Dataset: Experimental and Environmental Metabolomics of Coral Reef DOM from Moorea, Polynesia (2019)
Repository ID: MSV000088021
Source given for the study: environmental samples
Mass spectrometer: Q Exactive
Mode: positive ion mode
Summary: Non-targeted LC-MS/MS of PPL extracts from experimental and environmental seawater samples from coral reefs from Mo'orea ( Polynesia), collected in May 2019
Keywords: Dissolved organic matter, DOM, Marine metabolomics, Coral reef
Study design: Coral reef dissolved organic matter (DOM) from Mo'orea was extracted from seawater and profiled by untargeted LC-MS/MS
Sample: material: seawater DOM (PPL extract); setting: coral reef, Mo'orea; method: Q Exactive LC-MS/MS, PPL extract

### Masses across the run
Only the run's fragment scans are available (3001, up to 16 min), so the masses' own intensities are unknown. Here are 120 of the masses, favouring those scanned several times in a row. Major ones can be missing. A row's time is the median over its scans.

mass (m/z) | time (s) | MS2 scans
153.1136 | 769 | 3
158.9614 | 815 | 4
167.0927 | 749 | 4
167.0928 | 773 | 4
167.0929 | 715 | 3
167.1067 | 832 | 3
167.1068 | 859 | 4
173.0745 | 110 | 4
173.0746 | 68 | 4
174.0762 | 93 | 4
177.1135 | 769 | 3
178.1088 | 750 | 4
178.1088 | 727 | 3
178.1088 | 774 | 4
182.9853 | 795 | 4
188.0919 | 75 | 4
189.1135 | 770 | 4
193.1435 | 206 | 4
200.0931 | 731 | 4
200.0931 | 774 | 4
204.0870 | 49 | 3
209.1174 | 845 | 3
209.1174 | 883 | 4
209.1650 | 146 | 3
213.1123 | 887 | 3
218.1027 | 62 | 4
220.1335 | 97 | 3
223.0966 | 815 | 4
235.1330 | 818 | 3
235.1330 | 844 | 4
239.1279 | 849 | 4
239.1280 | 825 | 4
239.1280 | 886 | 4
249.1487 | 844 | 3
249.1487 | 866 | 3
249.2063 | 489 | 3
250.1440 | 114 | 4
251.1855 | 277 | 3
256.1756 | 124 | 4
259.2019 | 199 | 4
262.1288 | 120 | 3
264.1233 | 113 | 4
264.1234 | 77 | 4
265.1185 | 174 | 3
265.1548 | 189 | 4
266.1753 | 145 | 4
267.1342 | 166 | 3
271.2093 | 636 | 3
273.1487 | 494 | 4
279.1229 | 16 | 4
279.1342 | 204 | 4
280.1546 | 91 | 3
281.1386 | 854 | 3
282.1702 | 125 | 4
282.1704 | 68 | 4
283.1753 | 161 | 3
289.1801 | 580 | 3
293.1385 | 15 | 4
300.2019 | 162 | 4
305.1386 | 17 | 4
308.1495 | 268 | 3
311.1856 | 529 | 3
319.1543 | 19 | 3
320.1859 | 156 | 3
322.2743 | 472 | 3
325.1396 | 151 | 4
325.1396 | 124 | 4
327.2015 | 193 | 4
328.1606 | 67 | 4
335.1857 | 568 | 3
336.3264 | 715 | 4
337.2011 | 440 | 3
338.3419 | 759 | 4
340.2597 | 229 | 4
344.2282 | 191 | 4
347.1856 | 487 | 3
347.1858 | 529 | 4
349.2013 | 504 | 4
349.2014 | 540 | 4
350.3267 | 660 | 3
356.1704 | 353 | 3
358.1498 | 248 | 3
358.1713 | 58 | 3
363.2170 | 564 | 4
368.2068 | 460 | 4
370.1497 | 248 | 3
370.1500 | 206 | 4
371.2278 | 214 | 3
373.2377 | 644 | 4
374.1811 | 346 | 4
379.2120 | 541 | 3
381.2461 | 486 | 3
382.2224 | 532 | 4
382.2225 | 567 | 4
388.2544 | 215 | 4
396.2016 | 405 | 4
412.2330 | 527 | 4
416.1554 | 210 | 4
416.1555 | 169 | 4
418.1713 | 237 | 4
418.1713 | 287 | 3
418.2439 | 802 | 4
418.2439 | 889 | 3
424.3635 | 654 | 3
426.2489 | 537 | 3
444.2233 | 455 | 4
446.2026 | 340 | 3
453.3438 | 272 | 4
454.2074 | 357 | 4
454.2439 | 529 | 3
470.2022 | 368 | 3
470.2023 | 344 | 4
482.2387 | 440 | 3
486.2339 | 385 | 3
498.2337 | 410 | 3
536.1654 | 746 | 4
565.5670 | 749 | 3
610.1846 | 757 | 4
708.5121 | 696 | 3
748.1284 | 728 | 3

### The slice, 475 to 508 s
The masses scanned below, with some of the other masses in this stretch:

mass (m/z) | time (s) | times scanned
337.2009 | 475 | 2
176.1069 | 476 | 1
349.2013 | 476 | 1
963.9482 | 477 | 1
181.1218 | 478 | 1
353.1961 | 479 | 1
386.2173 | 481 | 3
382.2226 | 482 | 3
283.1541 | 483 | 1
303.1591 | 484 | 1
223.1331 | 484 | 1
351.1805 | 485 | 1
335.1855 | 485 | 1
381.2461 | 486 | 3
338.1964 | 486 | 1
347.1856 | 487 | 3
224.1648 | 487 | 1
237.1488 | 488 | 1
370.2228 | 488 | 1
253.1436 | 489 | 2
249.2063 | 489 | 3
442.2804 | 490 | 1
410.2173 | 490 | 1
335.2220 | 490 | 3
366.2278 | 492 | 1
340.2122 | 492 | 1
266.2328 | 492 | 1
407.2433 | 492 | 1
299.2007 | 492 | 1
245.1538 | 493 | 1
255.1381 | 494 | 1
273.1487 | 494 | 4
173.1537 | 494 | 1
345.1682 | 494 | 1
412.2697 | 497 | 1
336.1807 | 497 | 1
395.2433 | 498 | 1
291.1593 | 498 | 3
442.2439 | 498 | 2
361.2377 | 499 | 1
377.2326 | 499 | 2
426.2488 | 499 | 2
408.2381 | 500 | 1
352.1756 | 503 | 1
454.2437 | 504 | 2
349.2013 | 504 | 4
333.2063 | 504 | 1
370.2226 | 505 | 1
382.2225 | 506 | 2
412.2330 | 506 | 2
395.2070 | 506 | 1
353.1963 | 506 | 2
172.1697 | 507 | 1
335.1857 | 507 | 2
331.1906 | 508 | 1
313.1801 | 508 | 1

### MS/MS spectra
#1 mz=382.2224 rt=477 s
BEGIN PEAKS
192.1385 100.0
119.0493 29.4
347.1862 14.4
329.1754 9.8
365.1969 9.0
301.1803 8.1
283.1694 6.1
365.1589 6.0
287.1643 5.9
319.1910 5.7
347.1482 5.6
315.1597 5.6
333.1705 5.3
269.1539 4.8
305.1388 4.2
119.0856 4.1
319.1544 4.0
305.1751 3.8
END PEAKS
The ion is C20H32NO6+. (p = 1.00).
Assigned peaks: 365.1969 C20H29O6+ (loss of NH3); 347.1862 C20H27O5+ (loss of H2O + NH3); 333.1705 C19H25O5+; 329.1754 C20H25O4+ (loss of 2 H2O + NH3); 319.1910 C19H27O4+ (loss of CH5NO2); 315.1597 C19H23O4+; 305.1388 C17H21O5+; 301.1803 C19H25O3+; 287.1643 C18H23O3+; 283.1694 C19H23O2+; 269.1539 C18H21O2+; 192.1385 C12H18NO+ (loss of C8H14O5); 119.0856 C9H11+; 119.0493 C8H7O+

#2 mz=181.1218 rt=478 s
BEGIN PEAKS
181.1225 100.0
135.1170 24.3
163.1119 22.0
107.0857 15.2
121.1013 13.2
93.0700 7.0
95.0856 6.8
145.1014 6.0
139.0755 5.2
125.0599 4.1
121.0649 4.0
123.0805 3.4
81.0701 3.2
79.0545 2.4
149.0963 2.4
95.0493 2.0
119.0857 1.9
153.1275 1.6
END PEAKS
Putatively Dihydroactinidiolide (C11H16O2, [M+H]+): CC1(C)CCCC2(C)OC(=O)C=C12 Stereochemistry is not determined. Belongs to Organoheterocyclic compounds / Benzofurans.
Assigned peaks: 181.1225 C11H17O2+ precursor; 163.1119 C11H15O+ (loss of H2O); 153.1275 C10H17O+ (loss of CO); 139.0755 C8H11O2+ (loss of C3H6); 135.1170 C10H15+ (loss of CH2O2); 125.0599 C7H9O2+ (loss of C4H8); 123.0805 C8H11O+ (loss of C3H6O); 121.1013 C9H13+ (loss of C2H4O2); 121.0649 C8H9O+ (loss of C3H8O); 119.0857 C9H11+ (loss of C2H6O2); 107.0857 C8H11+ (loss of C3H6O2); 95.0856 C7H11+ (loss of C4H6O2); 93.0700 C7H9+ (loss of C4H8O2); 81.0701 C6H9+ (loss of C5H8O2); 79.0545 C6H7+ (loss of C5H10O2)

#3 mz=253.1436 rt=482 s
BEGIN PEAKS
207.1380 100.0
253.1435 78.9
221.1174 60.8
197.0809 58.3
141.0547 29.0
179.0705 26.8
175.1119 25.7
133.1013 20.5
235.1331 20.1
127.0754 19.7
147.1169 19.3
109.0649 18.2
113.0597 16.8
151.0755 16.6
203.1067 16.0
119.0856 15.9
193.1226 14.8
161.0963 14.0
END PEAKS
C14H21O4+; most likely C14H20O4 as [M+H]+. No structure assigned. (p = 0.89).
Assigned peaks: 253.1435 C14H21O4+ precursor; 235.1331 C14H19O3+ (loss of H2O); 221.1174 C13H17O3+ (loss of CH4O); 207.1380 C13H19O2+ (loss of CH2O2); 203.1067 C13H15O2+; 197.0809 C10H13O4+ (loss of C4H8); 193.1226 C12H17O2+ (loss of C2H4O2); 179.0705 C10H11O3+ (loss of C4H10O); 175.1119 C12H15O+ (loss of C2H6O3); 161.0963 C11H13O+ (loss of C3H8O3); 151.0755 C9H11O2+ (loss of C5H10O2); 147.1169 C11H15+ (loss of C3H6O4); 141.0547 C7H9O3+ (loss of C7H12O); 127.0754 C7H11O2+ (loss of C7H10O2); 119.0856 C9H11+ (loss of C5H10O4); 113.0597 C6H9O2+ (loss of C8H12O2); 109.0649 C7H9O+ (loss of C7H12O3)

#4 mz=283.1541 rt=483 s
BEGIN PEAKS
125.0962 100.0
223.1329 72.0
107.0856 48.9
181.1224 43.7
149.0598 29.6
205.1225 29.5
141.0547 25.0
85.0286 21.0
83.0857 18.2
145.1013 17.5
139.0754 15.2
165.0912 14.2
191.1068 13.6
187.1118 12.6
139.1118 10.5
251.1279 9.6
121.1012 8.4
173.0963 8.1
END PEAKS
The ion is C15H23O5+. (p = 1.00).
Assigned peaks: 251.1279 C14H19O4+ (loss of CH4O); 223.1329 C13H19O3+ (loss of C2H4O2); 205.1225 C13H17O2+ (loss of C2H6O3); 191.1068 C12H15O2+ (loss of C3H8O3); 187.1118 C13H15O+; 181.1224 C11H17O2+ (loss of C4H6O3); 173.0963 C12H13O+; 165.0912 C10H13O2+ (loss of C5H10O3); 149.0598 C9H9O2+ (loss of C6H14O3); 141.0547 C7H9O3+ (loss of C8H14O2); 139.1118 C9H15O+ (loss of C6H8O4); 139.0754 C8H11O2+ (loss of C7H12O3); 125.0962 C8H13O+ (loss of C7H10O4); 121.1012 C9H13+ (loss of C6H10O5); 107.0856 C8H11+ (loss of C7H12O5); 85.0286 C4H5O2+ (loss of C11H18O3); 83.0857 C6H11+

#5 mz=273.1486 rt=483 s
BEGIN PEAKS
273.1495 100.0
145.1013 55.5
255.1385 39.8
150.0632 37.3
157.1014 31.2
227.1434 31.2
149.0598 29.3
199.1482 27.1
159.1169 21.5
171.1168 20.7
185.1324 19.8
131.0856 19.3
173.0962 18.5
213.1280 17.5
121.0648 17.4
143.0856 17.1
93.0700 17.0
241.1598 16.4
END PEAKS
The ion is C17H21O3+. (p = 1.00).
Assigned peaks: 273.1495 C17H21O3+ precursor; 255.1385 C17H19O2+ (loss of H2O); 227.1434 C16H19O+ (loss of CH2O2); 213.1280 C15H17O+ (loss of C2H4O2); 199.1482 C15H19+ (loss of C2H2O3); 185.1324 C14H17+ (loss of C3H4O3); 173.0962 C12H13O+ (loss of C5H8O2); 171.1168 C13H15+ (loss of C4H6O3); 159.1169 C12H15+ (loss of C5H6O3); 157.1014 C12H13+ (loss of C5H8O3); 149.0598 C9H9O2+ (loss of C8H12O); 143.0856 C11H11+ (loss of C6H10O3); 131.0856 C10H11+ (loss of C7H10O3); 121.0648 C8H9O+ (loss of C9H12O2); 93.0700 C7H9+ (loss of C10H12O3)

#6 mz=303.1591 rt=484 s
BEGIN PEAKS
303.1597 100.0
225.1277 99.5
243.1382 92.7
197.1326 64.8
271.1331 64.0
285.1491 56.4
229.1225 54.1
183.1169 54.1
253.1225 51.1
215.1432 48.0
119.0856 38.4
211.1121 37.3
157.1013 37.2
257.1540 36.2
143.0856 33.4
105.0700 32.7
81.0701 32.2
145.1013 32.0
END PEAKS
The ion is C18H23O4+. (p = 0.97).
Assigned peaks: 303.1597 C18H23O4+ precursor; 285.1491 C18H21O3+ (loss of H2O); 271.1331 C17H19O3+ (loss of CH4O); 257.1540 C17H21O2+ (loss of CH2O2); 253.1225 C17H17O2+; 243.1382 C16H19O2+ (loss of C2H4O2); 229.1225 C15H17O2+ (loss of C3H6O2); 225.1277 C16H17O+ (loss of C2H6O3); 215.1432 C15H19O+ (loss of C3H4O3); 211.1121 C15H15O+ (loss of C3H8O3); 197.1326 C15H17+ (loss of C3H6O4); 183.1169 C14H15+ (loss of C4H8O4); 157.1013 C12H13+ (loss of C6H10O4); 143.0856 C11H11+ (loss of C7H12O4); 119.0856 C9H11+ (loss of C9H12O4); 105.0700 C8H9+ (loss of C10H14O4); 81.0701 C6H9+

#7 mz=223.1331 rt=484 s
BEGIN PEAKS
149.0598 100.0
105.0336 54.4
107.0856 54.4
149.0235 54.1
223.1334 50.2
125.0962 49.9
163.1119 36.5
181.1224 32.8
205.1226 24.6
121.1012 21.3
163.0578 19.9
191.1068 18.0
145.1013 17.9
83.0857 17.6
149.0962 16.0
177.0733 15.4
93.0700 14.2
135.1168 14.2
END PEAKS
The ion is C13H19O3+. (p = 1.00).
Assigned peaks: 223.1334 C13H19O3+ precursor; 205.1226 C13H17O2+ (loss of H2O); 191.1068 C12H15O2+ (loss of CH4O); 181.1224 C11H17O2+ (loss of C2H2O); 163.1119 C11H15O+ (loss of C2H4O2); 149.0962 C10H13O+ (loss of C3H6O2); 149.0598 C9H9O2+ (loss of C4H10O); 135.1168 C10H15+ (loss of C3H4O3); 125.0962 C8H13O+ (loss of C5H6O2); 121.1012 C9H13+ (loss of C4H6O3); 107.0856 C8H11+ (loss of C5H8O3); 105.0336 C7H5O+ (loss of C6H14O2); 93.0700 C7H9+ (loss of C6H10O3); 83.0857 C6H11+ (loss of C7H8O3)

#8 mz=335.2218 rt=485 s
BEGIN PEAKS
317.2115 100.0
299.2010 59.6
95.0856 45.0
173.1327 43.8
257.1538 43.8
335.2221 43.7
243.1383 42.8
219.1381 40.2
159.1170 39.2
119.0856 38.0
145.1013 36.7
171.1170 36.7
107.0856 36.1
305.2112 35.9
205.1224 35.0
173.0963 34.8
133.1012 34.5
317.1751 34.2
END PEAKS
The ion is C20H31O4+. (p = 1.00).
Assigned peaks: 335.2221 C20H31O4+ precursor; 317.2115 C20H29O3+ (loss of H2O); 305.2112 C19H29O3+ (loss of CH2O); 299.2010 C20H27O2+ (loss of 2 H2O); 257.1538 C17H21O2+; 219.1381 C14H19O2+ (loss of C6H12O2); 205.1224 C13H17O2+ (loss of C7H14O2); 173.1327 C13H17+ (loss of C7H14O4); 173.0963 C12H13O+ (loss of C8H18O3); 171.1170 C13H15+ (loss of C7H16O4); 159.1170 C12H15+ (loss of C8H16O4); 119.0856 C9H11+; 107.0856 C8H11+; 95.0856 C7H11+

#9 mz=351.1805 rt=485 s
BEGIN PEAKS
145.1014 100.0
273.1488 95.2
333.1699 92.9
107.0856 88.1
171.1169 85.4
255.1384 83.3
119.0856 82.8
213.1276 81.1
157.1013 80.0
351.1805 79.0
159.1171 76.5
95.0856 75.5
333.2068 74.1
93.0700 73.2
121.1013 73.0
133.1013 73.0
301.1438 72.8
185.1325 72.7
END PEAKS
The ion is C19H27O6+. (p = 1.00).
Assigned peaks: 351.1805 C19H27O6+ precursor; 333.1699 C19H25O5+ (loss of H2O); 301.1438 C18H21O4+; 273.1488 C17H21O3+ (loss of C2H6O3); 255.1384 C17H19O2+; 213.1276 C15H17O+ (loss of C4H10O5); 185.1325 C14H17+ (loss of C5H10O6); 171.1169 C13H15+ (loss of C6H12O6); 159.1171 C12H15+ (loss of C7H12O6); 157.1013 C12H13+ (loss of C7H14O6); 121.1013 C9H13+; 119.0856 C9H11+; 107.0856 C8H11+; 95.0856 C7H11+; 93.0700 C7H9+

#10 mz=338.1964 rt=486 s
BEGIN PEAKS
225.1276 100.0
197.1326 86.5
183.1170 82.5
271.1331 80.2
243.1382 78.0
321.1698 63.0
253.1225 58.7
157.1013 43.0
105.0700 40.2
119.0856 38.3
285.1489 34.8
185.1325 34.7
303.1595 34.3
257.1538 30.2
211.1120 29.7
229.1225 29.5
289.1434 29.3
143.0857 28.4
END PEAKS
C18H28NO5+; most likely C18H24O5 as [M+NH4]+. No structure assigned. (p = 1.00).
Assigned peaks: 321.1698 C18H25O5+ (loss of NH3); 303.1595 C18H23O4+ (loss of H2O + NH3); 289.1434 C17H21O4+; 285.1489 C18H21O3+ (loss of 2 H2O + NH3); 271.1331 C17H19O3+; 257.1538 C17H21O2+; 253.1225 C17H17O2+; 243.1382 C16H19O2+; 229.1225 C15H17O2+; 225.1276 C16H17O+; 211.1120 C15H15O+; 197.1326 C15H17+; 185.1325 C14H17+ (loss of C4H11NO5); 183.1170 C14H15+; 157.1013 C12H13+ (loss of C6H15NO5); 143.0857 C11H11+ (loss of C7H17NO5); 119.0856 C9H11+; 105.0700 C8H9+

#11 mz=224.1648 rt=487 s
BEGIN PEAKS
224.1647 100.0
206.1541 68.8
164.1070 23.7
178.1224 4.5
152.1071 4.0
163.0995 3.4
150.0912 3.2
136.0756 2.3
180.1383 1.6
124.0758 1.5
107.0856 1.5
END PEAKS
The ion is C13H22NO2+. (p = 1.00).
Assigned peaks: 224.1647 C13H22NO2+ precursor; 206.1541 C13H20NO+ (loss of H2O); 178.1224 C11H16NO+ (loss of C2H6O); 164.1070 C10H14NO+ (loss of C3H8O); 152.1071 C9H14NO+ (loss of C4H8O); 150.0912 C9H12NO+ (loss of C4H10O)

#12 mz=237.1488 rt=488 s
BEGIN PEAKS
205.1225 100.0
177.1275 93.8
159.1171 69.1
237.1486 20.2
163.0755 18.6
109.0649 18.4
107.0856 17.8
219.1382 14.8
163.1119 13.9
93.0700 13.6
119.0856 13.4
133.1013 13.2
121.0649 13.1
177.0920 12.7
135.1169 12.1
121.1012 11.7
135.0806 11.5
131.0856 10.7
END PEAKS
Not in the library, but it fragments like Methyl jasmonate (CCC=CCC1C(=O)CCC1CC(=O)OC) offset by +12.0000 = +C. So [M+H]+ of C14H20O3. The link is tentative.
Assigned peaks: 237.1486 C14H21O3+ precursor; 219.1382 C14H19O2+ (loss of H2O); 205.1225 C13H17O2+ (loss of CH4O); 177.1275 C12H17O+ (loss of C2H4O2); 177.0920 C11H13O2+ (loss of C3H8O); 163.1119 C11H15O+ (loss of C3H6O2); 163.0755 C10H11O2+ (loss of C4H10O); 159.1171 C12H15+ (loss of C2H6O3); 135.1169 C10H15+ (loss of C4H6O3); 135.0806 C9H11O+ (loss of C5H10O2); 131.0856 C10H11+ (loss of C4H10O3); 121.1012 C9H13+ (loss of C5H8O3); 121.0649 C8H9O+ (loss of C6H12O2); 119.0856 C9H11+ (loss of C5H10O3); 109.0649 C7H9O+ (loss of C7H12O2); 107.0856 C8H11+ (loss of C6H10O3); 93.0700 C7H9+ (loss of C7H12O3)

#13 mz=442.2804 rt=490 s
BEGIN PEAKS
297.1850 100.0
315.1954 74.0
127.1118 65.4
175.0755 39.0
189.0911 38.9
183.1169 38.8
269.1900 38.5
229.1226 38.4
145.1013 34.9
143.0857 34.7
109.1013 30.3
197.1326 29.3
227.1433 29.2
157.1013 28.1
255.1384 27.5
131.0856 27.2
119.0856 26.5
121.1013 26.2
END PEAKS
C23H40NO7+; most likely C23H36O7 as [M+NH4]+. No structure assigned. (p = 0.98).
Assigned peaks: 315.1954 C20H27O3+; 297.1850 C20H25O2+; 229.1226 C15H17O2+; 227.1433 C16H19O+; 197.1326 C15H17+; 189.0911 C12H13O2+; 183.1169 C14H15+; 175.0755 C11H11O2+; 157.1013 C12H13+; 143.0857 C11H11+; 131.0856 C10H11+; 127.1118 C8H15O+; 121.1013 C9H13+; 119.0856 C9H11+; 109.1013 C8H13+

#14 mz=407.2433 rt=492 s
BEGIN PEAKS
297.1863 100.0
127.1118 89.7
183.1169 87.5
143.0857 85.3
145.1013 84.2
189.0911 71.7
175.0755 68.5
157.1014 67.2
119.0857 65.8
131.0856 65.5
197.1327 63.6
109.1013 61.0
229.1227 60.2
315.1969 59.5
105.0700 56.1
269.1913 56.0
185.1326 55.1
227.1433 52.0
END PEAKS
Comes out with scan 13, and the two masses fit one molecule, C23H36O7, as [M+NH4]+ there and [M+H-H2O]+ here. That would make the ion C23H35O6+.
Assigned peaks: 269.1913 C19H25O+ (loss of C4H10O5); 229.1227 C15H17O2+ (loss of C8H18O4); 227.1433 C16H19O+ (loss of C7H16O5); 197.1327 C15H17+; 189.0911 C12H13O2+; 185.1326 C14H17+; 183.1169 C14H15+; 175.0755 C11H11O2+; 157.1014 C12H13+; 143.0857 C11H11+; 131.0856 C10H11+; 127.1118 C8H15O+; 119.0857 C9H11+; 109.1013 C8H13+; 105.0700 C8H9+

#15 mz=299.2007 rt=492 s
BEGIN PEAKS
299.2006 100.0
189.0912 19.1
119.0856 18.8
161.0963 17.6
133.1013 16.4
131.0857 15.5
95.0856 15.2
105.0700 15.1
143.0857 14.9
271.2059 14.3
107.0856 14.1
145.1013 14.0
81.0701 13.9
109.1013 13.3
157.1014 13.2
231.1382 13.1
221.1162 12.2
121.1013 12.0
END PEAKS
The ion is C20H27O2+. (p = 1.00).
Assigned peaks: 299.2006 C20H27O2+ precursor; 271.2059 C19H27O+ (loss of CO); 231.1382 C15H19O2+ (loss of C5H8); 189.0912 C12H13O2+ (loss of C8H14); 161.0963 C11H13O+ (loss of C9H14O); 157.1014 C12H13+ (loss of C8H14O2); 143.0857 C11H11+ (loss of C9H16O2); 131.0857 C10H11+ (loss of C10H16O2); 121.1013 C9H13+ (loss of C11H14O2); 119.0856 C9H11+ (loss of C11H16O2); 109.1013 C8H13+ (loss of C12H14O2); 107.0856 C8H11+ (loss of C12H16O2); 105.0700 C8H9+ (loss of C12H18O2); 95.0856 C7H11+; 81.0701 C6H9+

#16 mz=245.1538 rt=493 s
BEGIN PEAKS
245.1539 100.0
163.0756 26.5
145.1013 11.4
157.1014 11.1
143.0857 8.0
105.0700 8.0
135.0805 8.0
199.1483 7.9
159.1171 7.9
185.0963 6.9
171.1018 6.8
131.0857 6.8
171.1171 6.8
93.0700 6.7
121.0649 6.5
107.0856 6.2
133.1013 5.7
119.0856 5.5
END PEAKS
The ion is C16H21O2+. (p = 1.00).
Assigned peaks: 245.1539 C16H21O2+ precursor; 199.1483 C15H19+ (loss of CH2O2); 185.0963 C13H13O+ (loss of C3H8O); 171.1171 C13H15+ (loss of C3H6O2); 163.0756 C10H11O2+ (loss of C6H10); 159.1171 C12H15+ (loss of C4H6O2); 157.1014 C12H13+ (loss of C4H8O2); 143.0857 C11H11+ (loss of C5H10O2); 135.0805 C9H11O+ (loss of C7H10O); 131.0857 C10H11+ (loss of C6H10O2); 121.0649 C8H9O+ (loss of C8H12O); 119.0856 C9H11+ (loss of C7H10O2); 107.0856 C8H11+ (loss of C8H10O2); 105.0700 C8H9+ (loss of C8H12O2); 93.0700 C7H9+ (loss of C9H12O2)

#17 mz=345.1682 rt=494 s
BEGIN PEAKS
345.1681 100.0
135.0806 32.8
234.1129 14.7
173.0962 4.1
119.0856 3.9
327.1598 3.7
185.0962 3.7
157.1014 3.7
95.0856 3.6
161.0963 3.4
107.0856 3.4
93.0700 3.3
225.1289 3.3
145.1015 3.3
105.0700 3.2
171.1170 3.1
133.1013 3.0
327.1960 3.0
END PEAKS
The ion is C20H25O5+. (p = 1.00).
Assigned peaks: 345.1681 C20H25O5+ precursor; 327.1598 C20H23O4+ (loss of H2O); 185.0962 C13H13O+ (loss of C7H12O4); 173.0962 C12H13O+ (loss of C8H12O4); 171.1170 C13H15+ (loss of C7H10O5); 161.0963 C11H13O+ (loss of C9H12O4); 157.1014 C12H13+ (loss of C8H12O5); 135.0806 C9H11O+; 119.0856 C9H11+; 107.0856 C8H11+; 105.0700 C8H9+; 95.0856 C7H11+; 93.0700 C7H9+

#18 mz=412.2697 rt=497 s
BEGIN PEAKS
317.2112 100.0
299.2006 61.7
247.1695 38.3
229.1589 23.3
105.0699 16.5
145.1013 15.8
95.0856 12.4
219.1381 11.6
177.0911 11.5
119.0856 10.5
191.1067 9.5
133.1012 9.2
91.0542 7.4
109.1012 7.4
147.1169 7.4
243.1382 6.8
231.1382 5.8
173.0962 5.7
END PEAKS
C22H38NO6+; most likely C22H34O6 as [M+NH4]+. No structure assigned. (p = 1.00). Likely class: Prenol lipids.
Assigned peaks: 317.2112 C20H29O3+; 299.2006 C20H27O2+; 247.1695 C16H23O2+ (loss of C6H15NO4); 219.1381 C14H19O2+ (loss of C8H19NO4); 191.1067 C12H15O2+; 177.0911 C11H13O2+; 173.0962 C12H13O+; 147.1169 C11H15+; 119.0856 C9H11+; 109.1012 C8H13+; 105.0699 C8H9+; 95.0856 C7H11+; 91.0542 C7H7+

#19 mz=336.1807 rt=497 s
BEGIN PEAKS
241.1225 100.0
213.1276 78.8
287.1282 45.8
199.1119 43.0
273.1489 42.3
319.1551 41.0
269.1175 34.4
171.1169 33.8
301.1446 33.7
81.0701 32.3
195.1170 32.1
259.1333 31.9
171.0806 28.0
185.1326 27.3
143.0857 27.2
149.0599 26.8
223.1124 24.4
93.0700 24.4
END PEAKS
C18H26NO5+; most likely C18H22O5 as [M+NH4]+. No structure assigned. (p = 1.00).
Assigned peaks: 319.1551 C18H23O5+ (loss of NH3); 301.1446 C18H21O4+ (loss of H2O + NH3); 287.1282 C17H19O4+; 273.1489 C17H21O3+ (loss of CH5NO2); 269.1175 C17H17O3+; 259.1333 C16H19O3+ (loss of C2H7NO2); 241.1225 C16H17O2+; 223.1124 C16H15O+; 213.1276 C15H17O+ (loss of C3H9NO4); 199.1119 C14H15O+ (loss of C4H11NO4); 195.1170 C15H15+; 185.1326 C14H17+ (loss of C4H9NO5); 171.1169 C13H15+ (loss of C5H11NO5); 171.0806 C12H11O+ (loss of C6H15NO4); 149.0599 C9H9O2+ (loss of C9H17NO3); 143.0857 C11H11+ (loss of C7H15NO5); 93.0700 C7H9+; 81.0701 C6H9+

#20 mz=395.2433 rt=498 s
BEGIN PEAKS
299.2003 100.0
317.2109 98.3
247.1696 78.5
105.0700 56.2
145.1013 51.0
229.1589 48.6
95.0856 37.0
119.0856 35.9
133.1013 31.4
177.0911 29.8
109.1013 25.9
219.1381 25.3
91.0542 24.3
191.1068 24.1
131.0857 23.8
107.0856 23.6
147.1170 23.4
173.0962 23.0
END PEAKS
Appears at about the same time as scan 18, and together they fit one molecule, C22H34O6, as [M+NH4]+ there and [M+H]+ here. So this ion is probably C22H35O6+.
Assigned peaks: 317.2109 C20H29O3+ (loss of C2H6O3); 299.2003 C20H27O2+; 247.1696 C16H23O2+ (loss of C6H12O4); 229.1589 C16H21O+ (loss of C6H14O5); 219.1381 C14H19O2+ (loss of C8H16O4); 191.1068 C12H15O2+; 177.0911 C11H13O2+; 173.0962 C12H13O+; 147.1170 C11H15+; 131.0857 C10H11+; 119.0856 C9H11+; 109.1013 C8H13+; 107.0856 C8H11+; 105.0700 C8H9+; 95.0856 C7H11+; 91.0542 C7H7+

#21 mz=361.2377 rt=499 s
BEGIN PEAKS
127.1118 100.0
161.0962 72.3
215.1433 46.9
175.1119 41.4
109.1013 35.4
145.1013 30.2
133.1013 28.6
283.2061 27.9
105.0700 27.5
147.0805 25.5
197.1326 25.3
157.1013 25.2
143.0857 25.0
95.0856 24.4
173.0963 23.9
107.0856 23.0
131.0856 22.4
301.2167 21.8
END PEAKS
The ion is C22H33O4+. (p = 1.00).
Assigned peaks: 301.2167 C20H29O2+ (loss of C2H4O2); 283.2061 C20H27O+ (loss of C2H6O3); 215.1433 C15H19O+ (loss of C7H14O3); 197.1326 C15H17+ (loss of C7H16O4); 175.1119 C12H15O+ (loss of C10H18O3); 173.0963 C12H13O+ (loss of C10H20O3); 161.0962 C11H13O+; 157.1013 C12H13+; 147.0805 C10H11O+; 143.0857 C11H11+; 131.0856 C10H11+; 127.1118 C8H15O+; 109.1013 C8H13+; 107.0856 C8H11+; 105.0700 C8H9+; 95.0856 C7H11+

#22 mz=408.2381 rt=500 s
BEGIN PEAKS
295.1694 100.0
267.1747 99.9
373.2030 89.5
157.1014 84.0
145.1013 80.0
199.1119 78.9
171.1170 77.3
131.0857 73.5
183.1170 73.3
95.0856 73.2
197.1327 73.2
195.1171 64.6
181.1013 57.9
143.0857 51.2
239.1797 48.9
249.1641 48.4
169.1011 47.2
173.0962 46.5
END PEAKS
C22H34NO6+; most likely C22H30O6 as [M+NH4]+. No structure assigned. (p = 0.99).
Assigned peaks: 295.1694 C20H23O2+; 267.1747 C19H23O+; 249.1641 C19H21+; 239.1797 C18H23+ (loss of C4H11NO6); 199.1119 C14H15O+; 197.1327 C15H17+; 195.1171 C15H15+; 183.1170 C14H15+; 181.1013 C14H13+; 173.0962 C12H13O+; 171.1170 C13H15+; 169.1011 C13H13+; 157.1014 C12H13+; 143.0857 C11H11+; 131.0857 C10H11+; 95.0856 C7H11+

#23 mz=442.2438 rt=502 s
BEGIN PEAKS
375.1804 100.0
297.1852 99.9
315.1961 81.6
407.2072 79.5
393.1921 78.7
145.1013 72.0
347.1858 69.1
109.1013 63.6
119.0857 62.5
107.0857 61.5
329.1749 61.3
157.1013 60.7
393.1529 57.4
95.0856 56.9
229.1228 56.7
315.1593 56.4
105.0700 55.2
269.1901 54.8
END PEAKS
C22H36NO8+; most likely C22H32O8 as [M+NH4]+. No structure assigned. (p = 0.99).
Assigned peaks: 407.2072 C22H31O7+ (loss of H2O + NH3); 393.1921 C21H29O7+; 375.1804 C21H27O6+; 347.1858 C20H27O5+; 329.1749 C20H25O4+; 315.1961 C20H27O3+; 315.1593 C19H23O4+; 297.1852 C20H25O2+; 269.1901 C19H25O+; 229.1228 C15H17O2+; 157.1013 C12H13+; 119.0857 C9H11+; 109.1013 C8H13+; 107.0857 C8H11+; 105.0700 C8H9+; 95.0856 C7H11+

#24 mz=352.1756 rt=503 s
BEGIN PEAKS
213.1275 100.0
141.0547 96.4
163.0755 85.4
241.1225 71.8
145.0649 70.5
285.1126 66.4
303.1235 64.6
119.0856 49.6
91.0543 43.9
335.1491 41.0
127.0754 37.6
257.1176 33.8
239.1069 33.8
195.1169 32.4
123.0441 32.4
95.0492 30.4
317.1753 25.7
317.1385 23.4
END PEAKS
C18H26NO6+; most likely C18H22O6 as [M+NH4]+. No structure assigned. (p = 1.00).
Assigned peaks: 335.1491 C18H23O6+ (loss of NH3); 317.1385 C18H21O5+ (loss of H2O + NH3); 303.1235 C17H19O5+; 285.1126 C17H17O4+; 257.1176 C16H17O3+; 241.1225 C16H17O2+; 239.1069 C16H15O2+; 213.1275 C15H17O+ (loss of C3H9NO5); 195.1169 C15H15+; 163.0755 C10H11O2+ (loss of C8H15NO4); 145.0649 C10H9O+; 141.0547 C7H9O3+; 127.0754 C7H11O2+; 123.0441 C7H7O2+; 119.0856 C9H11+; 95.0492 C6H7O+; 91.0543 C7H7+

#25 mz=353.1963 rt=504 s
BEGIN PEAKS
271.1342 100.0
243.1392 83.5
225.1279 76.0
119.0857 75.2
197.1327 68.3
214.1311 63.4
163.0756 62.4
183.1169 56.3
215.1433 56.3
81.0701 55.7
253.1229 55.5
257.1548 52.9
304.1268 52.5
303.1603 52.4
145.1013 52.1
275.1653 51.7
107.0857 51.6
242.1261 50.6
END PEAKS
C19H29O6+; most likely C19H28O6 as [M+H]+. No structure assigned. (p = 0.95).
Assigned peaks: 303.1603 C18H23O4+; 275.1653 C17H23O3+ (loss of C2H6O3); 271.1342 C17H19O3+; 257.1548 C17H21O2+; 253.1229 C17H17O2+; 243.1392 C16H19O2+; 225.1279 C16H17O+; 215.1433 C15H19O+ (loss of C4H10O5); 183.1169 C14H15+; 163.0756 C10H11O2+ (loss of C9H18O4); 119.0857 C9H11+; 107.0857 C8H11+; 81.0701 C6H9+

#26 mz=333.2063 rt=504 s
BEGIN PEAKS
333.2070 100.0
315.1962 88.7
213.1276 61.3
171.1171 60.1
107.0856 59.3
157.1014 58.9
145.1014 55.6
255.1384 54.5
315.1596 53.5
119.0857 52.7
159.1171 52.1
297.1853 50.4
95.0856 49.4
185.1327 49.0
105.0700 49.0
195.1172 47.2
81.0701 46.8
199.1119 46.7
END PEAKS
The ion is C20H29O4+. (p = 1.00).
Assigned peaks: 333.2070 C20H29O4+ precursor; 315.1962 C20H27O3+ (loss of H2O); 297.1853 C20H25O2+ (loss of 2 H2O); 255.1384 C17H19O2+; 213.1276 C15H17O+ (loss of C5H12O3); 199.1119 C14H15O+ (loss of C6H14O3); 185.1327 C14H17+ (loss of C6H12O4); 171.1171 C13H15+ (loss of C7H14O4); 159.1171 C12H15+ (loss of C8H14O4); 157.1014 C12H13+ (loss of C8H16O4); 119.0857 C9H11+; 107.0856 C8H11+; 105.0700 C8H9+; 95.0856 C7H11+; 81.0701 C6H9+

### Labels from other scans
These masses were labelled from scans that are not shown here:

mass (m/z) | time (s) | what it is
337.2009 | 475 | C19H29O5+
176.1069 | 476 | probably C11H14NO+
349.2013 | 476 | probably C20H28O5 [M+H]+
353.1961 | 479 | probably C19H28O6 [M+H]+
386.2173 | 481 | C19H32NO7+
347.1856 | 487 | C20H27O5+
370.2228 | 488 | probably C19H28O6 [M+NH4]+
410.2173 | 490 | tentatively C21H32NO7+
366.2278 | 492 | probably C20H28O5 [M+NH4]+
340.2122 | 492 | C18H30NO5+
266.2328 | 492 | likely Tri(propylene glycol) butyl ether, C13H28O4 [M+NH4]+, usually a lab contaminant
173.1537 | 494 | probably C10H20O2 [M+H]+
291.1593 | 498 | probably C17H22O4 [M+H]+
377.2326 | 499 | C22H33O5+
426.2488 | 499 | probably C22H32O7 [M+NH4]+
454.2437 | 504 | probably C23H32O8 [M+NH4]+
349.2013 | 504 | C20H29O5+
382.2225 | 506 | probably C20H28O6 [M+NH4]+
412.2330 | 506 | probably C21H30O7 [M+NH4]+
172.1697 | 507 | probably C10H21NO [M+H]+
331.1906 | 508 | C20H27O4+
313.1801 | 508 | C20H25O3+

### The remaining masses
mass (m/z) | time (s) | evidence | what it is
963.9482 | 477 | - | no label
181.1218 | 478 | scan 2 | putatively Dihydroactinidiolide, C11H16O2 [M+H]+
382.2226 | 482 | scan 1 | C20H32NO6+
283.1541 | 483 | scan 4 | C15H23O5+
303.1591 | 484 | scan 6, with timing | probably [M+H-H2O]+ of the molecule that gives 338.1964 (C18H24O5)
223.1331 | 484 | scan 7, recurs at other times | C13H19O3+ (perhaps background, or a peak's tail)
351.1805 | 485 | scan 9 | C19H27O6+
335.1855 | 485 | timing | probably [M+H-H2O]+ of the molecule that gives 370.2228 (C19H28O6)
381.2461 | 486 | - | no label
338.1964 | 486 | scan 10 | probably C18H24O5 [M+NH4]+
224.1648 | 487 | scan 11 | C13H22NO2+
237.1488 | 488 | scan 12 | probably C14H20O3 [M+H]+
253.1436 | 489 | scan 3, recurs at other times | probably C14H20O4 [M+H]+ (perhaps background, or a peak's tail)
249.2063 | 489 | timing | probably [M+H]+ of the molecule that gives 266.2328 (likely Tri(propylene glycol) butyl ether), usually a lab contaminant
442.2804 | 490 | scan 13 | probably C23H36O7 [M+NH4]+
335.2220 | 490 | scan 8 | C20H31O4+
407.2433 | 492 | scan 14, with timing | probably [M+H-H2O]+ of the molecule that gives 442.2804 (C23H36O7)
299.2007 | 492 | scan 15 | C20H27O2+
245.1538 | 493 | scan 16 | C16H21O2+
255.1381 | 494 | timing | probably [M+H-2H2O]+ of the molecule that gives 291.1593 (C17H22O4)
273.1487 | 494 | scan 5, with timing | probably [M+H-H2O]+ of the molecule that gives 291.1593 (C17H22O4)
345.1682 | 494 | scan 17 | C20H25O5+
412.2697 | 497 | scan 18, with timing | probably [M+NH4]+ of the molecule that gives 395.2433 (C22H34O6)
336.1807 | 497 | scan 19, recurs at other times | probably C18H22O5 [M+NH4]+ (perhaps background, or a peak's tail)
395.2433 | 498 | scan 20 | probably C22H34O6 [M+H]+
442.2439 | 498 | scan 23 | probably C22H32O8 [M+NH4]+
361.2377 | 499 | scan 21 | C22H33O4+
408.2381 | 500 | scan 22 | probably C22H30O6 [M+NH4]+
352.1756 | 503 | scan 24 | probably C18H22O6 [M+NH4]+
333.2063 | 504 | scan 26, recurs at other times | C20H29O4+ (perhaps background, or a peak's tail)
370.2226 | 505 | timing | probably [M+NH4]+ of the molecule that gives 353.1963 (C19H28O6)
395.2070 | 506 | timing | probably [M+H]+ of the molecule that gives 412.2330 (C21H30O7)
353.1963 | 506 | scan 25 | probably C19H28O6 [M+H]+
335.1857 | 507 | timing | probably [M+H-H2O]+ of the molecule that gives 353.1963 (C19H28O6)

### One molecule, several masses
- At 486 s, 2 masses probably come from one molecule, C18H24O5: 338.1964 [M+NH4]+ and 303.1591 [M+H-H2O]+.
- At 488 s, 2 masses probably come from one molecule, C19H28O6: 370.2228 [M+NH4]+ and 335.1855 [M+H-H2O]+.
- At 490 s, 2 masses probably come from one molecule, C23H36O7: 442.2804 [M+NH4]+ and 407.2433 [M+H-H2O]+.
- At 492 s, 2 masses probably come from one molecule, likely Tri(propylene glycol) butyl ether (C13H28O4), usually a lab contaminant: 266.2328 [M+NH4]+ and 249.2063 [M+H]+.
- At 498 s, 2 masses probably come from one molecule, C22H34O6: 395.2433 [M+H]+ and 412.2697 [M+NH4]+.
- At 498 s, 3 masses probably come from one molecule, C17H22O4: 291.1593 [M+H]+, 273.1487 [M+H-H2O]+ and 255.1381 [M+H-2H2O]+.
- At 506 s, 2 masses probably come from one molecule, C21H30O7: 412.2330 [M+NH4]+ and 395.2070 [M+H]+.
- At 506 s, 3 masses probably come from one molecule, C19H28O6: 353.1963 [M+H]+, 370.2226 [M+NH4]+ and 335.1857 [M+H-H2O]+.